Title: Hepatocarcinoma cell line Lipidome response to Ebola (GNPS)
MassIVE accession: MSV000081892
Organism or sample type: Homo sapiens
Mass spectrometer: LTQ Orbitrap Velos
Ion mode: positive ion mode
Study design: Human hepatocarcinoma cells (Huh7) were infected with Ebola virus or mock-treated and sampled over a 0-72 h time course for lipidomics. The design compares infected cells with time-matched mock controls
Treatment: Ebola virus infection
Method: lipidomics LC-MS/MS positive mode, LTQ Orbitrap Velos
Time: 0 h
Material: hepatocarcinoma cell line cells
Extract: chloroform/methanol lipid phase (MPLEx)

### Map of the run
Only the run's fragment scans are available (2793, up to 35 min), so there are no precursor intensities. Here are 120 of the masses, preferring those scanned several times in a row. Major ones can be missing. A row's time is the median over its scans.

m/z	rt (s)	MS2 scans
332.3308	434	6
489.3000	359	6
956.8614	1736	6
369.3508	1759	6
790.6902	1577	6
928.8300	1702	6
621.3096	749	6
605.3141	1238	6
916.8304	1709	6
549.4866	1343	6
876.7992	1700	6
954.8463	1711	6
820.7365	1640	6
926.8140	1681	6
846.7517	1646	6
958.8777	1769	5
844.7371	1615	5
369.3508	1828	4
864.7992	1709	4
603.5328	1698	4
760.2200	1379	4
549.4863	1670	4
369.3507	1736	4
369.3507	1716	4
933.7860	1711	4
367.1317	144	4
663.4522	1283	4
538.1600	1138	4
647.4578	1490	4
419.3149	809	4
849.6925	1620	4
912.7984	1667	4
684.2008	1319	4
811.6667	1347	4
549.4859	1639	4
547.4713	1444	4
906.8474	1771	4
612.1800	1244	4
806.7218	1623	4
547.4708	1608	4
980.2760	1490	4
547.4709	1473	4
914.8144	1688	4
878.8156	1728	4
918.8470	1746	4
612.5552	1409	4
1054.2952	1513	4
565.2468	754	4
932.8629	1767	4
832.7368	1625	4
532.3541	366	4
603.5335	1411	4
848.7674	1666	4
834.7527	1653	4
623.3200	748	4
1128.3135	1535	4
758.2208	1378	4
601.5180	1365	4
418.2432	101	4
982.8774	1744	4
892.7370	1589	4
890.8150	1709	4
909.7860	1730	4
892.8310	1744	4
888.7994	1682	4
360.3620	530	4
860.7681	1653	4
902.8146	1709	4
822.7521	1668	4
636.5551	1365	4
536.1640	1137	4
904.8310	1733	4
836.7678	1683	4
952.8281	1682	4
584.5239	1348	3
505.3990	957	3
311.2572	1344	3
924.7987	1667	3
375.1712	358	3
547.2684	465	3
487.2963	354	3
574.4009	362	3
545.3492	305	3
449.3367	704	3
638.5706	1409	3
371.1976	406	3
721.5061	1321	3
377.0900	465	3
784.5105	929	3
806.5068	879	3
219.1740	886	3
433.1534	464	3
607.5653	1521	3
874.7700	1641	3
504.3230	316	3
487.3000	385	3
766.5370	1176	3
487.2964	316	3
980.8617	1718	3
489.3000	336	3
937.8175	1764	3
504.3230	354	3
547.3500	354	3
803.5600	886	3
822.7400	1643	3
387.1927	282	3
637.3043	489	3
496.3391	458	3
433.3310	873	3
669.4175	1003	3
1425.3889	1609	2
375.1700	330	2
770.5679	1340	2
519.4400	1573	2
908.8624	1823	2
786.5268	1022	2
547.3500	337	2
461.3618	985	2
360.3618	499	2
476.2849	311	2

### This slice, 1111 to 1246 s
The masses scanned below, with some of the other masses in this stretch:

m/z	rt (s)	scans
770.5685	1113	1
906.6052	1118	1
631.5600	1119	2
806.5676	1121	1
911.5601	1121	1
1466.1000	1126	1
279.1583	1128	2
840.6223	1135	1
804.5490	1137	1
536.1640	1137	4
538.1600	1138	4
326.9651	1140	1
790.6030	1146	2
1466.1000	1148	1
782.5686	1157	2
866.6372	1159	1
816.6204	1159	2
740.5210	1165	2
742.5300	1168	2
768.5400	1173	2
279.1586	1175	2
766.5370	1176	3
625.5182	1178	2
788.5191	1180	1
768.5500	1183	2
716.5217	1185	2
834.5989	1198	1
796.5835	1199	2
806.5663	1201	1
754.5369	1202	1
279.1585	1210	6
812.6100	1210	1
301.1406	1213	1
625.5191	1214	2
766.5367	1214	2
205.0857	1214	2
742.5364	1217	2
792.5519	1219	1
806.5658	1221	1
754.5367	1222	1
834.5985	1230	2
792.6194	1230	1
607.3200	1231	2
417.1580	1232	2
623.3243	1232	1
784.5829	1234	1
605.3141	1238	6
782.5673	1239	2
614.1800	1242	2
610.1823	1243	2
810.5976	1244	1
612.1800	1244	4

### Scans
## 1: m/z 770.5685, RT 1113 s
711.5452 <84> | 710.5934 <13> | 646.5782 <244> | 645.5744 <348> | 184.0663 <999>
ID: Tentative composition C43H81NO8P+.

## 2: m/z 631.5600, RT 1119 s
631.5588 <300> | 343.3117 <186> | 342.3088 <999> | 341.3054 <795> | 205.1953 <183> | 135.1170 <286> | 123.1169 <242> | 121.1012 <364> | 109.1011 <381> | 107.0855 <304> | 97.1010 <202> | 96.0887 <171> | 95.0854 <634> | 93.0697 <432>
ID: By mass alone: 135.1170 C10H15+, 123.1169 C9H15+, 121.1012 C9H13+, 109.1011 C8H13+, 107.0855 C8H11+, 97.1010 C7H13+, 95.0854 C7H11+, 93.0697 C7H9+. No formula scored well. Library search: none.

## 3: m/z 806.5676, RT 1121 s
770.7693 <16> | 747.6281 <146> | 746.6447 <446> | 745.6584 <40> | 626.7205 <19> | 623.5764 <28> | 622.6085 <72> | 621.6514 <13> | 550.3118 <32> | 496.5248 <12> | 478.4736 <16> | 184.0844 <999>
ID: Tentative composition C46H81NO8P+. This scan alone may not settle the call.

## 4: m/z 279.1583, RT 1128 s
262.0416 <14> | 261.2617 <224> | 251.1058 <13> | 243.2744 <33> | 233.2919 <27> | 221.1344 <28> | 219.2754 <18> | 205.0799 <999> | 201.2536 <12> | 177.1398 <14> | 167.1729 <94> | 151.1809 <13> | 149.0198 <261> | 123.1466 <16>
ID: Likely formula C16H22O4 ([M+H]+, ion C16H23O4+). Some main peaks are unassigned, so the spectrum may be mixed.

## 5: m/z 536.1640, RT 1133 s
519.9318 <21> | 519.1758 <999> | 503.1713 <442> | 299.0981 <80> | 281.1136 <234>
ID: Reads as siloxane background ion. This scan alone may not settle the call. Confidence 0.93.

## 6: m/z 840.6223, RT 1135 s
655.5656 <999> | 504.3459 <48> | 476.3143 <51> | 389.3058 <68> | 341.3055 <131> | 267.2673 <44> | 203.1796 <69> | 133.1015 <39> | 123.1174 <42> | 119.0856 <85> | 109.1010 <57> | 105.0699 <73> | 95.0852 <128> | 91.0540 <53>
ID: By mass alone: 119.0856 C9H11+, 109.1010 C8H13+, 105.0699 C8H9+, 95.0852 C7H11+, 91.0540 C7H7+. No formula scored well. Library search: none.

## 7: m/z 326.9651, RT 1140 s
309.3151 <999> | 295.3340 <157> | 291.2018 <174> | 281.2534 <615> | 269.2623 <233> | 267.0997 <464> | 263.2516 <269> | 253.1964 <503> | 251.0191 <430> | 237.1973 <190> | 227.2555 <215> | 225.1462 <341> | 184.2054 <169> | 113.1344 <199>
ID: No formula scored well. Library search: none.

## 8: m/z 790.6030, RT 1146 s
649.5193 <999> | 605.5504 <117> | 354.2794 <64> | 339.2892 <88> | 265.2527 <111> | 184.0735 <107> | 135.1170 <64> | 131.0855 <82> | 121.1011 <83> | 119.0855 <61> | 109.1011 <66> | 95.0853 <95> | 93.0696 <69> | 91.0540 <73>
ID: By mass alone: 135.1170 C10H15+, 131.0855 C10H11+, 121.1011 C9H13+, 119.0855 C9H11+, 109.1011 C8H13+, 95.0853 C7H11+, 93.0696 C7H9+, 91.0540 C7H7+. No formula scored well. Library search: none.

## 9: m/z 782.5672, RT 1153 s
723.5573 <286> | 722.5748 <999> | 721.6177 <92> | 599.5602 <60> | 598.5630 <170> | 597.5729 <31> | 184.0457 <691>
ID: Tentative composition C44H81NO8P+. This scan alone may not settle the call.

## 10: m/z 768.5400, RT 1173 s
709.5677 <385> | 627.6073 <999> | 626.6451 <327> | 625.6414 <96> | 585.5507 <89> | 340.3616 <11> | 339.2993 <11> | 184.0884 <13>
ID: Tentative composition C43H77NO8P+. What was isolated is the M+2 isotope of that ion.

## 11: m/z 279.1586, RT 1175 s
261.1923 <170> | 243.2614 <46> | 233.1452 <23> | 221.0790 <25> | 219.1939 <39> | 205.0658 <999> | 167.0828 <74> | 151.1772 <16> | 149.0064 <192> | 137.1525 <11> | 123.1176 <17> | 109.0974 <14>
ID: The ion is C16H23O4+. This scan alone may not settle the call. Some main peaks are unassigned, so the spectrum may be mixed.

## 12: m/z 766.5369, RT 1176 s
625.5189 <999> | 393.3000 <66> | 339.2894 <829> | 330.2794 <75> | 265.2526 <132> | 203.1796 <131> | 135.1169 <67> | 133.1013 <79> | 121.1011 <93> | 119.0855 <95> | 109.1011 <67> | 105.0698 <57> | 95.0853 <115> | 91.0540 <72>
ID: Level 3: PE 38:5 | C43H76NO8P | [M+H]+.
Assigned peaks: m/z 91.0540 C7H7+ | m/z 95.0853 C7H11+ | m/z 105.0698 C8H9+ | m/z 109.1011 C8H13+ | m/z 119.0855 C9H11+ | m/z 121.1011 C9H13+ | m/z 133.1013 C10H13+ | m/z 135.1169 C10H15+ | m/z 203.1796 C15H23+ | m/z 265.2526 C18H33O+ | m/z 330.2794 C22H36NO+ | m/z 339.2894 C21H39O3+ | m/z 393.3000 C24H41O4+ | m/z 625.5189 C41H69O4+

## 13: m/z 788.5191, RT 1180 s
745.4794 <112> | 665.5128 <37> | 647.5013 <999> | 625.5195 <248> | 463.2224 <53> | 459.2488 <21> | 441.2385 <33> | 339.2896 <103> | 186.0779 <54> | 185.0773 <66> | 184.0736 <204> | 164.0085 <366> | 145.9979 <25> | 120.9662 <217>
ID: Appears at about the same time as scan 12, and together they fit one molecule, C43H76NO8P, as [M+H]+ there and [M+Na]+ here. That would make the ion C43H76NNaO8P+.
Assigned peaks: m/z 164.0085 C2H8NNaO4P+ | m/z 339.2896 C21H39O3+ | m/z 463.2224 C23H37NaO6P+ | m/z 625.5195 C41H69O4+ | m/z 745.4794 C41H71NaO8P+ (loss of C2H5N)

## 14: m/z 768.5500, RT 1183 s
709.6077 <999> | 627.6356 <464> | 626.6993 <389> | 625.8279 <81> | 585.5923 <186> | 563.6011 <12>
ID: Tentative composition C41H80NNaO8P+. This scan alone may not settle the call. Some main peaks are unassigned, so the spectrum may be mixed.

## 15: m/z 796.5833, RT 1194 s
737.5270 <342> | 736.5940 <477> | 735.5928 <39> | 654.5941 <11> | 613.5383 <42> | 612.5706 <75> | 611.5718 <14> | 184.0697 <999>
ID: Tentative composition C45H83NO8P+.

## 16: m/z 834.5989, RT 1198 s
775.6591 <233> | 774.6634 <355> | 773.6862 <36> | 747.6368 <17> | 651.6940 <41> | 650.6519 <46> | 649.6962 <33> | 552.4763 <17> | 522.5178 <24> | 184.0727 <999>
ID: [M+H]+ of PC 40:6, C48H84NO8P (rule-based lipid annotation).
Assigned peaks: m/z 184.0727 C5H15NO4P+

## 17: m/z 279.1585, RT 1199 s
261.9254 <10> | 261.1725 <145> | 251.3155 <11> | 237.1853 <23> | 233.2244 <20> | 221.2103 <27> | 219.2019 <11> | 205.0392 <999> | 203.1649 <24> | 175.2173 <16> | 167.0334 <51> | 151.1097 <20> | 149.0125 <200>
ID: The ion is C16H23O4+. This scan alone may not settle the call. Some main peaks are unassigned, so the spectrum may be mixed.

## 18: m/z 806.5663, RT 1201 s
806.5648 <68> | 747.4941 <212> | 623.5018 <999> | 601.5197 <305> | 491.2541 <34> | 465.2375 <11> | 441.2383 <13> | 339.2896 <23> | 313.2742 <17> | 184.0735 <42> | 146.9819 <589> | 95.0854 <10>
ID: Tentative composition C44H82NNaO8P+. This scan alone may not settle the call. Confidence 0.67.
Assigned peaks: m/z 146.9819 C2H5NaO4P+ | m/z 601.5197 C39H69O4+ | m/z 747.4941 C41H73NaO8P+ (loss of C3H9N) | m/z 806.5648 C44H82NNaO8P+ (precursor)

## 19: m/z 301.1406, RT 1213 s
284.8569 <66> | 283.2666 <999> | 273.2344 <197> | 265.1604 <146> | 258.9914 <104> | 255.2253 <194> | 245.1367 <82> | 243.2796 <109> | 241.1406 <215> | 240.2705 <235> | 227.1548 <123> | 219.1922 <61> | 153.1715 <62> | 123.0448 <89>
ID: Tentative composition C16H22NaO4+. Some main peaks are unassigned, so the spectrum may be mixed.

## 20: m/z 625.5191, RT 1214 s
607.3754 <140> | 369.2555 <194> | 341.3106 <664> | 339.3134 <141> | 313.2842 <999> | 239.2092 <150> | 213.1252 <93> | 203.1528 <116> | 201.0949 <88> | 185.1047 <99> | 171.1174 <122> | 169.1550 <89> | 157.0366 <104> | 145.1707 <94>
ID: Tentative composition C41H69O4+. This scan alone may not settle the call. Some main peaks are unassigned, so the spectrum may be mixed.

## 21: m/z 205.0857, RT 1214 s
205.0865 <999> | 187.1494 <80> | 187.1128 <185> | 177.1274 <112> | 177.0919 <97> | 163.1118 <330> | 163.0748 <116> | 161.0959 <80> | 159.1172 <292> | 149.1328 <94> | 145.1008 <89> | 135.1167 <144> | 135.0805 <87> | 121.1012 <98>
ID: Tentative composition C12H13O3+. Possibly formed in the source.

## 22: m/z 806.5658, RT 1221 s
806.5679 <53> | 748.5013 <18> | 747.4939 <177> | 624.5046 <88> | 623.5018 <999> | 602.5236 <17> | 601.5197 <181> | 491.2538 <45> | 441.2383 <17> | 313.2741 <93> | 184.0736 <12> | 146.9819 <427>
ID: Tentative composition C44H82NNaO8P+. Confidence 0.74. Class: Glycerophospholipids.
Assigned peaks: m/z 146.9819 C2H5NaO4P+ | m/z 313.2741 C19H37O3+ | m/z 491.2538 C25H41NaO6P+ | m/z 601.5197 C39H69O4+ | m/z 747.4939 C41H73NaO8P+ (loss of C3H9N) | m/z 806.5679 C44H82NNaO8P+ (precursor)

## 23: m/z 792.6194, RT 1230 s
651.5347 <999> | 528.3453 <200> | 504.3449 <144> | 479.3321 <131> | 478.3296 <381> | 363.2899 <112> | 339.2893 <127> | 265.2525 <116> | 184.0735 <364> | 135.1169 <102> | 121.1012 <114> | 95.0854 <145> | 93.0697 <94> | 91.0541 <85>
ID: By mass alone: 135.1169 C10H15+, 121.1012 C9H13+, 95.0854 C7H11+, 93.0697 C7H9+, 91.0541 C7H7+. No formula scored well. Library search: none.

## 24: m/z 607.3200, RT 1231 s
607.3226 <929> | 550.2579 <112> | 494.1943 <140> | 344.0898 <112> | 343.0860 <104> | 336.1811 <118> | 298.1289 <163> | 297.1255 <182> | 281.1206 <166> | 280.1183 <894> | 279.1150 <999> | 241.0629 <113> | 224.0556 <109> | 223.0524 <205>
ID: Tentative composition C33H51O6P2+. What was isolated is the M+2 isotope of that ion.

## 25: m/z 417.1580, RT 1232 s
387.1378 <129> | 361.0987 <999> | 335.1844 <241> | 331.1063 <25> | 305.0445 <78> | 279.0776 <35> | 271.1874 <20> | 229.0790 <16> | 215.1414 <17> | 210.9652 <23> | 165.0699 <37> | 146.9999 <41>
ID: Tentative composition C22H26ClN2O4+. This scan alone may not settle the call. Some main peaks are unassigned, so the spectrum may be mixed.

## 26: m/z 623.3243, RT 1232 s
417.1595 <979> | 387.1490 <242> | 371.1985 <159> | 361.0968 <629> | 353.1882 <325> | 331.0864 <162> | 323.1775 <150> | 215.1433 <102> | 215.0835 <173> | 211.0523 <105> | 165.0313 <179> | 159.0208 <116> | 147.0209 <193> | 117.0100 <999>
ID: Tentative composition C33H53O7P2+. Another ion of the same compound would help confirm this. Confidence 0.86.
Assigned peaks: m/z 147.0209 C5H8O3P+ | m/z 159.0208 C6H8O3P+ | m/z 165.0313 C5H10O4P+ | m/z 211.0523 C10H12O3P+ | m/z 215.0835 C10H16O3P+ | m/z 215.1433 C15H19O+ | m/z 323.1775 C18H28O3P+ | m/z 331.0864 C14H21O5P2+ | m/z 353.1882 C19H30O4P+ | m/z 361.0968 C15H23O6P2+ | m/z 387.1490 C18H29O5P2+ | m/z 417.1595 C19H31O6P2+

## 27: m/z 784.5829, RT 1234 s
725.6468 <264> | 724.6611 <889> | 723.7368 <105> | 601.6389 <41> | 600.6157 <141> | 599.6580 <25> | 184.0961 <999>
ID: Probably PC 36:3, C44H82NO8P, as [M+H]+. Some main peaks are unassigned, so the spectrum may be mixed.

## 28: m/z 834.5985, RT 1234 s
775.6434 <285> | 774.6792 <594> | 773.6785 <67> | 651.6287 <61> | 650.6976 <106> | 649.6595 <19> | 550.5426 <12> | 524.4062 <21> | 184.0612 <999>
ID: Likely formula C48H84NO8P ([M+H]+, ion C48H85NO8P+). This scan alone may not settle the call. Confidence 0.86.
Assigned peaks: m/z 184.0612 C8H10NO4+

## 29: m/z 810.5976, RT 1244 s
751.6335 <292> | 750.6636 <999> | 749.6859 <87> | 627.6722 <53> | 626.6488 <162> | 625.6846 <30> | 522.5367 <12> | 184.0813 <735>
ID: The ion is C46H85NO8P+. This scan alone may not settle the call.

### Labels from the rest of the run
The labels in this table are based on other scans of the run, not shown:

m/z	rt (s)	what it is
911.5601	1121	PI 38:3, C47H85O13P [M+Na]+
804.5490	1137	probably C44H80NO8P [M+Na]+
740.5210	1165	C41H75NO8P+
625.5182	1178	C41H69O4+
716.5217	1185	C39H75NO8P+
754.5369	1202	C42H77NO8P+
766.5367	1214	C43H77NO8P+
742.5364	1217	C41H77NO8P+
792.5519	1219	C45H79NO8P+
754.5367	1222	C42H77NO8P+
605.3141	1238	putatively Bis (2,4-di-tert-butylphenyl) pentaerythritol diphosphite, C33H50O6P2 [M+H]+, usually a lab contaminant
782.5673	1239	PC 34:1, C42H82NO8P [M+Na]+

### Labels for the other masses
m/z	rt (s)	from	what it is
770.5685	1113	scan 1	tentatively C43H81NO8P+
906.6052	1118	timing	probably [M+NH4]+ of the molecule that gives 911.5601 (PI 38:3)
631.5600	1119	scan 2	no label
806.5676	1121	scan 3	tentatively C46H81NO8P+
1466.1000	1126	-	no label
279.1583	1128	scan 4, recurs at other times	probably C16H22O4 [M+H]+ (the spectrum may be mixed) (perhaps background, or a peak's tail)
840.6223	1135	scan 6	no label
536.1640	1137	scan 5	probably a siloxane background ion
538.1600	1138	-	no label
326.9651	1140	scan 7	no label
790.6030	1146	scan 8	no label
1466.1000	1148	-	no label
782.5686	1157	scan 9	tentatively C44H81NO8P+
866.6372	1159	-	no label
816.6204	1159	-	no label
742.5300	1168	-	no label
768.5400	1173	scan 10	perhaps an isotope peak of C43H77NO8P+
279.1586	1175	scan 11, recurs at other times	probably C16H23O4+ (the spectrum may be mixed) (perhaps background, or a peak's tail)
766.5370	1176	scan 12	PE 38:5, C43H76NO8P [M+H]+
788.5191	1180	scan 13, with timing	probably [M+Na]+ of the molecule that gives 766.5370 (PE 38:5)
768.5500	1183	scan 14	tentatively C41H80NNaO8P+ (the spectrum may be mixed)
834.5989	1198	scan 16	PC 40:6, C48H84NO8P [M+H]+
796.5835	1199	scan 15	tentatively C45H83NO8P+
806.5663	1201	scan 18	tentatively C44H82NNaO8P+
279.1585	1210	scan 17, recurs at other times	probably C16H23O4+ (the spectrum may be mixed) (perhaps background, or a peak's tail)
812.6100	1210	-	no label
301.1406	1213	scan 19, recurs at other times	tentatively C16H22NaO4+ (the spectrum may be mixed) (perhaps background, or a peak's tail)
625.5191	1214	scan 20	tentatively C41H69O4+ (the spectrum may be mixed)
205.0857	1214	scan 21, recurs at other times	tentatively C12H13O3+ (perhaps background, or a peak's tail)
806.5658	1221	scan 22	tentatively C44H82NNaO8P+
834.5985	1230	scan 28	probably C48H84NO8P [M+H]+
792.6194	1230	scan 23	no label
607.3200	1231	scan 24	perhaps an isotope peak of C33H51O6P2+
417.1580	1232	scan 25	tentatively C22H26ClN2O4+ (the spectrum may be mixed)
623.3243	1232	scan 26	tentatively C33H53O7P2+
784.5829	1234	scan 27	likely PC 36:3, C44H82NO8P [M+H]+ (the spectrum may be mixed)
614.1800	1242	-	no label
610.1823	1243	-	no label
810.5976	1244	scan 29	probably C46H85NO8P+
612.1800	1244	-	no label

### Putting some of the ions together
- At 1121 s, 2 masses probably come from one molecule, PI 38:3 (C47H85O13P): 911.5601 [M+Na]+ and 906.6052 [M+NH4]+.
- At 1176 s, 2 masses probably come from one molecule, PE 38:5 (C43H76NO8P): 766.5370 [M+H]+ and 788.5191 [M+Na]+.